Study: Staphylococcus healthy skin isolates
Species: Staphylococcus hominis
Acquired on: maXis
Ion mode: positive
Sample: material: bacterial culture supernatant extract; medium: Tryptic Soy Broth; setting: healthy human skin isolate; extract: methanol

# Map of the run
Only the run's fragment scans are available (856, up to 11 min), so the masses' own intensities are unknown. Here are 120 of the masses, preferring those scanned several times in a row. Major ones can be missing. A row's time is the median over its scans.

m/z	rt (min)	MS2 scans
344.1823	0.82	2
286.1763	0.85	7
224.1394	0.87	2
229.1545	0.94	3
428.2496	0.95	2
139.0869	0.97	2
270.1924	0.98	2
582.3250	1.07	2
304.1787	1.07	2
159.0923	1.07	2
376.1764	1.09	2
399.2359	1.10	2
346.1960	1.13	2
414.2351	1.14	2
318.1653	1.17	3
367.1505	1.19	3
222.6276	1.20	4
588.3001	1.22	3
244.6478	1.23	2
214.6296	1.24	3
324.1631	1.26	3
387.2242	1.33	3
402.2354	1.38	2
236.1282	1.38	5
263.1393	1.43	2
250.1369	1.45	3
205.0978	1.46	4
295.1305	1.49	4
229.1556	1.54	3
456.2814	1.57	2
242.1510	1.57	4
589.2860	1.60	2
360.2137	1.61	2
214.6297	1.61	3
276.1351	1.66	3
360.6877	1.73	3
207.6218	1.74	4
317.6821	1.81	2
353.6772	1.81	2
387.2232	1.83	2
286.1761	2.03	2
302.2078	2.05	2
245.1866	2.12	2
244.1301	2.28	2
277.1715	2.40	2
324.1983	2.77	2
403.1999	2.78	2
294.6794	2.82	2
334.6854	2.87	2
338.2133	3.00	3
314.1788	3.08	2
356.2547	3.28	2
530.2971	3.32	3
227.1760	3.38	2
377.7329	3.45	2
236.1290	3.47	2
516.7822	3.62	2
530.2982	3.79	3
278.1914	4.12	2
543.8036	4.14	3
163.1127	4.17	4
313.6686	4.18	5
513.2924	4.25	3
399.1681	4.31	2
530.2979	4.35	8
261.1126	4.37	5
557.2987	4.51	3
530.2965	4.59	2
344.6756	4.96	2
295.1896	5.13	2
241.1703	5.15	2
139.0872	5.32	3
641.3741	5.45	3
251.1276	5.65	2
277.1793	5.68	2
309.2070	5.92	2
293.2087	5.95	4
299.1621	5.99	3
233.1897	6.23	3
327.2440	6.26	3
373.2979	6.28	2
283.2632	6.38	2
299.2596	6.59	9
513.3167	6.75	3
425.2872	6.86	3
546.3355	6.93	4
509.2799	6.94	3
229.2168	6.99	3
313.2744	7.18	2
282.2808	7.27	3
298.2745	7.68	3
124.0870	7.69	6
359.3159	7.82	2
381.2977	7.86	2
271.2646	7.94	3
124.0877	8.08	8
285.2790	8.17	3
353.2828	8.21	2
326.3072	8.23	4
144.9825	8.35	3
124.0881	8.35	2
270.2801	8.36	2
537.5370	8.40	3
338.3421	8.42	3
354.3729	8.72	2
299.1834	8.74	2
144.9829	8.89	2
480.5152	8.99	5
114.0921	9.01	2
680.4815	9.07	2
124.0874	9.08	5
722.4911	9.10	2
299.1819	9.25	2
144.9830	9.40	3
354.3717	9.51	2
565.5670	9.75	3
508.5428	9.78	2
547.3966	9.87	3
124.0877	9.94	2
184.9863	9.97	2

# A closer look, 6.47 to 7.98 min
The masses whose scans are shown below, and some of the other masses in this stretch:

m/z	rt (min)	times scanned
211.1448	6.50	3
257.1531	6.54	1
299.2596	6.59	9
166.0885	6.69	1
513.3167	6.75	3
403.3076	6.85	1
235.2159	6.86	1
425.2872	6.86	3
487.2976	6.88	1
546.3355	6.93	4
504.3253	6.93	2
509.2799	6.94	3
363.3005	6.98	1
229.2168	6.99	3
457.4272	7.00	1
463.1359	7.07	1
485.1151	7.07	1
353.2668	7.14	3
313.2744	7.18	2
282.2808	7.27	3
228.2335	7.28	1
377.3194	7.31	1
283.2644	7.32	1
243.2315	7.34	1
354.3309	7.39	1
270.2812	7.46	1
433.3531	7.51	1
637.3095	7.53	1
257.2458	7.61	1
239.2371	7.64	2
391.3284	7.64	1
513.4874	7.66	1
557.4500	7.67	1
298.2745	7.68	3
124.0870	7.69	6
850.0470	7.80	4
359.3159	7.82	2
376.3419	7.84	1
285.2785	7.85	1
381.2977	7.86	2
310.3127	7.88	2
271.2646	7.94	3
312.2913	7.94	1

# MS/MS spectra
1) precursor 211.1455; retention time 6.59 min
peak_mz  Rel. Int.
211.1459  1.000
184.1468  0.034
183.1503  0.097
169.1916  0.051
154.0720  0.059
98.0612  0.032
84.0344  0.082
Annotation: Ion C11H19N2O2+, likely [M+H]+ of C11H18N2O2; structure open. This scan alone may not settle the call. (p = 0.72).
Peak assignments:
98.0612 = C5H8NO+
183.1503 = C10H19N2O+
211.1459 = C11H19N2O2+ precursor
Chance of each structure for C11H18N2O2 [M+H]+:
Cyclo(proline-leucine), CC(C)CC1NC(=O)C2CCCN2C1=O (24%)
other (76%)

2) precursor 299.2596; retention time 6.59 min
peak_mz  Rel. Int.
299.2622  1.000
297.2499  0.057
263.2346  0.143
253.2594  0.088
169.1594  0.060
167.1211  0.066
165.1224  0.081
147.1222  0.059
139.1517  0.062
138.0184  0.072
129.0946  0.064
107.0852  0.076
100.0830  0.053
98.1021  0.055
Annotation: No formula scored well. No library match.

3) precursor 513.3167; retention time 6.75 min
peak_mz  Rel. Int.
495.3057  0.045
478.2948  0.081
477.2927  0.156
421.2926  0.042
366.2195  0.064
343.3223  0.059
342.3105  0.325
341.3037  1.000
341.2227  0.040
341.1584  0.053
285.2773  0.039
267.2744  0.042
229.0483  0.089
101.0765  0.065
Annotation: Likely the lipid LPG 18:0 (C24H49O9P, [M+H]+). (p = 0.70).
Peak assignments:
341.3037 = C21H41O3+
343.3223 = C21H43O3+
477.2927 = C24H46O7P+
495.3057 = C24H48O8P+

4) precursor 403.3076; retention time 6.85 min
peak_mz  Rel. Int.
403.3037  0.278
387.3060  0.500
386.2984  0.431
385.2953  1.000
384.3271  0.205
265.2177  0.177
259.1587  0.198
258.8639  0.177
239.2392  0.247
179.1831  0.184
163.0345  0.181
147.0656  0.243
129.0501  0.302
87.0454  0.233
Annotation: Composition C22H43O6+; not identified further. This scan alone may not settle the call.

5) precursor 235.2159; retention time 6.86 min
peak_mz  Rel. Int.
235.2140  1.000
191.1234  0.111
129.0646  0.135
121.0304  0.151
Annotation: Tentative composition C15H27N2+.

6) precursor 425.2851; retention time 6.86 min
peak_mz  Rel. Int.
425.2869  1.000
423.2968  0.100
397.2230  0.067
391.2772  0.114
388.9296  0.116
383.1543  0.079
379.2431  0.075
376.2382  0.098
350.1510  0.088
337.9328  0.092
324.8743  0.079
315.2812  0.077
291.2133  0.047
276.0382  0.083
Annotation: Tentative composition C22H42NaO6+. This ion alone may not settle the call.

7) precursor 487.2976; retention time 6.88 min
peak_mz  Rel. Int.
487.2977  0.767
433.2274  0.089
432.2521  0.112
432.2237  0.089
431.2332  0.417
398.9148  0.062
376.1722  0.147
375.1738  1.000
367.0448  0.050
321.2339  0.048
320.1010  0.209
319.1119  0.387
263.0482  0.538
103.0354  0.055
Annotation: [M+H]+ of C29H43O4P; best candidate, uncertain: CC(C)(C)c1cc2c(c(C(C)(C)C)c1)OP(=O)(O)Oc1c(cc(C(C)(C)C)cc1C(C)(C)C)C2. (p = 0.50). Likely class: Organic phosphoric acids and derivatives.
Peak assignments:
319.1119 = C17H20O4P+
375.1738 = C21H28O4P+
431.2332 = C25H36O4P+
487.2977 = C29H44O4P+ precursor
Chance of each structure for C29H43O4P [M+H]+:
CC(C)(C)c1cc2c(c(C(C)(C)C)c1)OP(=O)(O)Oc1c(cc(C(C)(C)C)cc1C(C)(C)C)C2 (50%)
CC(C)(C)c1ccc2c(C(C)(C)C)c1Cc1c(C(C)(C)C)ccc(c1C(C)(C)C)OP(=O)(O)O2 (4%)
COP1(=O)Oc2c(cc(C(C)(C)C)cc2C(C)(C)C)-c2cc(C(C)(C)C)cc(C(C)(C)C)c2O1 (4%)
CC(C)(C)c1cc2c(c(C(C)(C)C)c1)Cc1c(cc(C(C)(C)C)cc1C(C)(C)C)OP(=O)(O)O2 (4%)
other (38%)

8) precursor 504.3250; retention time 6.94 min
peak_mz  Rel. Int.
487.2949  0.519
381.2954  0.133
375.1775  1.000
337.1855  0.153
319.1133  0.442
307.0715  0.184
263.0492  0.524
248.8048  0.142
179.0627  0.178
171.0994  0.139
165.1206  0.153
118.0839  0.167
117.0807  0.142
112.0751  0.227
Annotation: Comes out with scan 7, and the two masses fit one molecule, C29H43O4P, as [M+H]+ there and [M+NH4]+ here. So this ion is probably C29H47NO4P+.

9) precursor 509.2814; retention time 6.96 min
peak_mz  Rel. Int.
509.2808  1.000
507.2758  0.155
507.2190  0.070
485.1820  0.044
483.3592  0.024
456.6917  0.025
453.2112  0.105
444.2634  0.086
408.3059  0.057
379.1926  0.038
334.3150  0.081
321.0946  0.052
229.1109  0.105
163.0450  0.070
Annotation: Elutes with scan 7, and the two masses fit one molecule, C29H43O4P, as [M+H]+ there and [M+Na]+ here. That would make the ion C29H43NaO4P+.

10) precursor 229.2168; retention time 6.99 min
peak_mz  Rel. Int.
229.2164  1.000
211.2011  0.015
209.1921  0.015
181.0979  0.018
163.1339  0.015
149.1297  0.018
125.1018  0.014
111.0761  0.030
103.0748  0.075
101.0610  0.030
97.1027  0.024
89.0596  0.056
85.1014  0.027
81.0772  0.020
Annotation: Tentative composition C14H29O2+.

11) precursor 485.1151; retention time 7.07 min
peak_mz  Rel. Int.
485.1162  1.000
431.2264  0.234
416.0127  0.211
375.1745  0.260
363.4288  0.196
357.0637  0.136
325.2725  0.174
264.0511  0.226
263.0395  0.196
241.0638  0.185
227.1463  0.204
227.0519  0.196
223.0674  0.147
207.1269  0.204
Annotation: Tentative composition C23H21F3N2NaO3S+. This ion alone may not settle the call.

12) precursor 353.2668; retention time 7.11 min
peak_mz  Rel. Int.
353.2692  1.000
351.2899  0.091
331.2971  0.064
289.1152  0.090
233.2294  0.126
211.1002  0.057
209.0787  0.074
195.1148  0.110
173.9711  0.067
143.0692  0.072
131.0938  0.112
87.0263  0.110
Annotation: Composition C19H38NaO4+; not identified further. This ion alone may not settle the call.

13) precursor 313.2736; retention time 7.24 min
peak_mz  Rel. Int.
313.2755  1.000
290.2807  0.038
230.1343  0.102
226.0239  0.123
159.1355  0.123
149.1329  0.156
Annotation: Composition C19H37O3+; not identified further. This scan alone may not settle the call.

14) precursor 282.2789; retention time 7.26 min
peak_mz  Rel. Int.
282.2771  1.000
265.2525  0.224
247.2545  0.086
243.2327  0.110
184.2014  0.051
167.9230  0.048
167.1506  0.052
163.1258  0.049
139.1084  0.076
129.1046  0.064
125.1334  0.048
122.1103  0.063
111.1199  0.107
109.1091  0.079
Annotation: Ion C18H36NO+, likely [M+H]+ of C18H35NO; structure open.

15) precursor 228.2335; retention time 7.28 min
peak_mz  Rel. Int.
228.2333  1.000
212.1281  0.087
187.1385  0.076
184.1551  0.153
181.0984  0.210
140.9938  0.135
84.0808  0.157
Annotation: Tentative composition C14H30NO+. This scan alone may not settle the call.

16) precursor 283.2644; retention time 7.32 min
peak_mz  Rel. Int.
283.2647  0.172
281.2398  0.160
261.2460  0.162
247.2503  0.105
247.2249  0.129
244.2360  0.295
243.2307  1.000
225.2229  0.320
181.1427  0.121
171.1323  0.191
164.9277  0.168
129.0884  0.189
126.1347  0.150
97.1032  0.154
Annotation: Tentative composition C18H35O2+. Much of the strong signal is not assigned to this ion.

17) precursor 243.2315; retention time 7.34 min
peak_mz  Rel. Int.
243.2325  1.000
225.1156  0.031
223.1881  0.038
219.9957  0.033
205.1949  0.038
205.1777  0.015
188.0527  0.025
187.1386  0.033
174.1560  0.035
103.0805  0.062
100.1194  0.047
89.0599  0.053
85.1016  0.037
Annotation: Tentative composition C15H31O2+. This scan alone may not settle the call.

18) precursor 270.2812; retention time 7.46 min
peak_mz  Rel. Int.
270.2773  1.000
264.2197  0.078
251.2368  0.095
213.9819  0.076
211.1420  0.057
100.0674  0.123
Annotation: Tentative composition C17H36NO+. This scan alone may not settle the call.

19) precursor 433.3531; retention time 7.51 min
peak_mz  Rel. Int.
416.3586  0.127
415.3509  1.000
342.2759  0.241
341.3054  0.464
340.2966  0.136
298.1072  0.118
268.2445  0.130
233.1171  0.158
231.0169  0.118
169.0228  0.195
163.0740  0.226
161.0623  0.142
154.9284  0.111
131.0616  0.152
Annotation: Tentative composition C24H49O6+. This scan alone may not settle the call. Much of the strong signal is not assigned to this ion.

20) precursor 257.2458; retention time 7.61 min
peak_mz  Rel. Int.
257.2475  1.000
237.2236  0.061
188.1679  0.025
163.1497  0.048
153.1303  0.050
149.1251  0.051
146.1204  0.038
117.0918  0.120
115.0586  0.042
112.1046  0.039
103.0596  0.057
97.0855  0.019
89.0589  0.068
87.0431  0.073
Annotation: Tentative composition C16H33O2+. May be an in-source fragment.

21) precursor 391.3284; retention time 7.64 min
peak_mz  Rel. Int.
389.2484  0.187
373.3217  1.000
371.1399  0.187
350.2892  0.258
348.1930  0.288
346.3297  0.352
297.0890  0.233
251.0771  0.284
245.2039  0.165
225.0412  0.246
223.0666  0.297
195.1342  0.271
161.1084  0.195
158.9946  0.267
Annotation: Tentative composition C24H43N2O2+. This scan alone may not settle the call.

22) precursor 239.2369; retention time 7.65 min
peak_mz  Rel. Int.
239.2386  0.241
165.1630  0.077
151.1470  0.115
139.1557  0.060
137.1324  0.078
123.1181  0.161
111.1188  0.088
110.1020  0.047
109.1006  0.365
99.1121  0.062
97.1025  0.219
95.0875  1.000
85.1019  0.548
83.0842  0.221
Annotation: Composition C16H31O+; not identified further. (p = 1.00). Likely class: Fatty Acyls. May be an in-source fragment.
Peak assignments:
83.0842 = C6H11+
85.1019 = C6H13+
97.1025 = C7H13+
109.1006 = C8H13+
123.1181 = C9H15+
137.1324 = C10H17+
151.1470 = C11H19+
165.1630 = C12H21+
239.2386 = C16H31O+ precursor

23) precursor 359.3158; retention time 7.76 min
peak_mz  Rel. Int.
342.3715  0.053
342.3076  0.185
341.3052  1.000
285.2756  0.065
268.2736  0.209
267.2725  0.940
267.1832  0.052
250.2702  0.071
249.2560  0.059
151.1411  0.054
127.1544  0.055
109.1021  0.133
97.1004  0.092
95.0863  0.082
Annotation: Composition C21H43O4+; not identified further. This scan alone may not settle the call.

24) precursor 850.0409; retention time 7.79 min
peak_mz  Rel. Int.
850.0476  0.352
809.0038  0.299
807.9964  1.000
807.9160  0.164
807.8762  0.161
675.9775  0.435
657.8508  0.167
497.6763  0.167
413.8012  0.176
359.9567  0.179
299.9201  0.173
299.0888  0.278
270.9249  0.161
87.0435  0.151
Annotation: Precursor loses C3H6 to 807.9964. Low-mass fragments fit 87.0435 C4H7O2+. No formula scored well. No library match.

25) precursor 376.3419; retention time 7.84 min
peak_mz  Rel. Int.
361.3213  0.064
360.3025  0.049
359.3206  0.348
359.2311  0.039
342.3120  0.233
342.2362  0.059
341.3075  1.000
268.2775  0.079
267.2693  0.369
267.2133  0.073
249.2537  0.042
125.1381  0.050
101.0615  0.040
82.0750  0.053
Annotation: A weak lead: MG 18:0, C21H42O4, [M+NH4]+. (p = 0.64).
Peak assignments:
267.2693 = C18H35O+
341.3075 = C21H41O3+

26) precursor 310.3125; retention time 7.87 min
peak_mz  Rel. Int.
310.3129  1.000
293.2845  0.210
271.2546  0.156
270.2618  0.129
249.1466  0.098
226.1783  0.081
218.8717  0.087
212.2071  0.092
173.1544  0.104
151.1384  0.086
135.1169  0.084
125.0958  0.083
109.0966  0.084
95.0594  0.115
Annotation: Tentative composition C20H40NO+. This scan alone may not settle the call.

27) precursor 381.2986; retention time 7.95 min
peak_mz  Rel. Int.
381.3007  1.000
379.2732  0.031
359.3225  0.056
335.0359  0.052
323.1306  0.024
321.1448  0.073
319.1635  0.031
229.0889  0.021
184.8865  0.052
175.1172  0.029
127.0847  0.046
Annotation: Elutes with scan 25, and the two masses fit one molecule, C21H42O4, as [M+NH4]+ there and [M+Na]+ here. The ion is then C21H42NaO4+.

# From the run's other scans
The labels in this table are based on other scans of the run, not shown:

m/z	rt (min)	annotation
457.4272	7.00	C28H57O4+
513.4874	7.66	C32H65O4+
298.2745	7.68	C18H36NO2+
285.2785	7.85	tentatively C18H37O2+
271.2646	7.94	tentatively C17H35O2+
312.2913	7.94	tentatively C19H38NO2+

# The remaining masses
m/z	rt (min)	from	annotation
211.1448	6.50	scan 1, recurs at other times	probably C11H18N2O2 [M+H]+ (perhaps background, or a peak's tail)
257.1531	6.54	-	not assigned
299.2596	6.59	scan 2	not assigned
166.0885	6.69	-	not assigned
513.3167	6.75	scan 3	likely LPG 18:0, C24H49O9P [M+H]+
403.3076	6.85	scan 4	probably C22H43O6+
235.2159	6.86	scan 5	tentatively C15H27N2+
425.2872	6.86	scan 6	tentatively C22H42NaO6+
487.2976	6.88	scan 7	tentatively CC(C)(C)c1cc2c(c(C(C)(C)C)c1)OP(=O)(O)Oc1c(cc(C(C)(C)C)cc1C(C)(C)C)C2, C29H43O4P [M+H]+, usually a lab contaminant
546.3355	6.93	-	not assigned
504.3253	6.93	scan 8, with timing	probably [M+NH4]+ of the molecule that gives 487.2976 (C29H43O4P), usually a lab contaminant
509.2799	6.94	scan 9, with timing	probably [M+Na]+ of the molecule that gives 487.2976 (C29H43O4P), usually a lab contaminant
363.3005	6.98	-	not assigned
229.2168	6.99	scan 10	tentatively C14H29O2+
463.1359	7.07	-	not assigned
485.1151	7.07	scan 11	tentatively C23H21F3N2NaO3S+
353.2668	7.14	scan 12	probably C19H38NaO4+
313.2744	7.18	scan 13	probably C19H37O3+
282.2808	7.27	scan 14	probably C18H35NO [M+H]+
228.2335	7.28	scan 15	tentatively C14H30NO+
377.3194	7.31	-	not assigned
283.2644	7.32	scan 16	tentatively C18H35O2+ (the spectrum may be mixed)
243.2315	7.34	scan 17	tentatively C15H31O2+
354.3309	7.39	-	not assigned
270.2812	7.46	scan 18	tentatively C17H36NO+
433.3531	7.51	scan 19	tentatively C24H49O6+ (the spectrum may be mixed)
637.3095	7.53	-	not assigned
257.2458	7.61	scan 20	tentatively C16H33O2+
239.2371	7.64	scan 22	C16H31O+
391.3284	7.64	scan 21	tentatively C24H43N2O2+
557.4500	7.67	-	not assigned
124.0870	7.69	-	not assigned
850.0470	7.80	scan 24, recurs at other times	not assigned (perhaps background, or a peak's tail)
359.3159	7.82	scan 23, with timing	probably [M+H]+ of the molecule that gives 376.3419 (tentatively MG 18:0)
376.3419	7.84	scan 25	tentatively MG 18:0, C21H42O4 [M+NH4]+
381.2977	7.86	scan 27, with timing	probably [M+Na]+ of the molecule that gives 376.3419 (tentatively MG 18:0)
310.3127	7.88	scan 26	tentatively C20H40NO+

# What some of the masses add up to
- At 6.88 min, 3 masses probably come from one molecule, tentatively CC(C)(C)c1cc2c(c(C(C)(C)C)c1)OP(=O)(O)Oc1c(cc(C(C)(C)C)cc1C(C)(C)C)C2 (C29H43O4P), usually a lab contaminant: 487.2976 [M+H]+, 509.2799 [M+Na]+ and 504.3253 [M+NH4]+.
- At 7.84 min, 3 masses probably come from one molecule, tentatively MG 18:0 (C21H42O4): 376.3419 [M+NH4]+, 359.3159 [M+H]+ and 381.2977 [M+Na]+.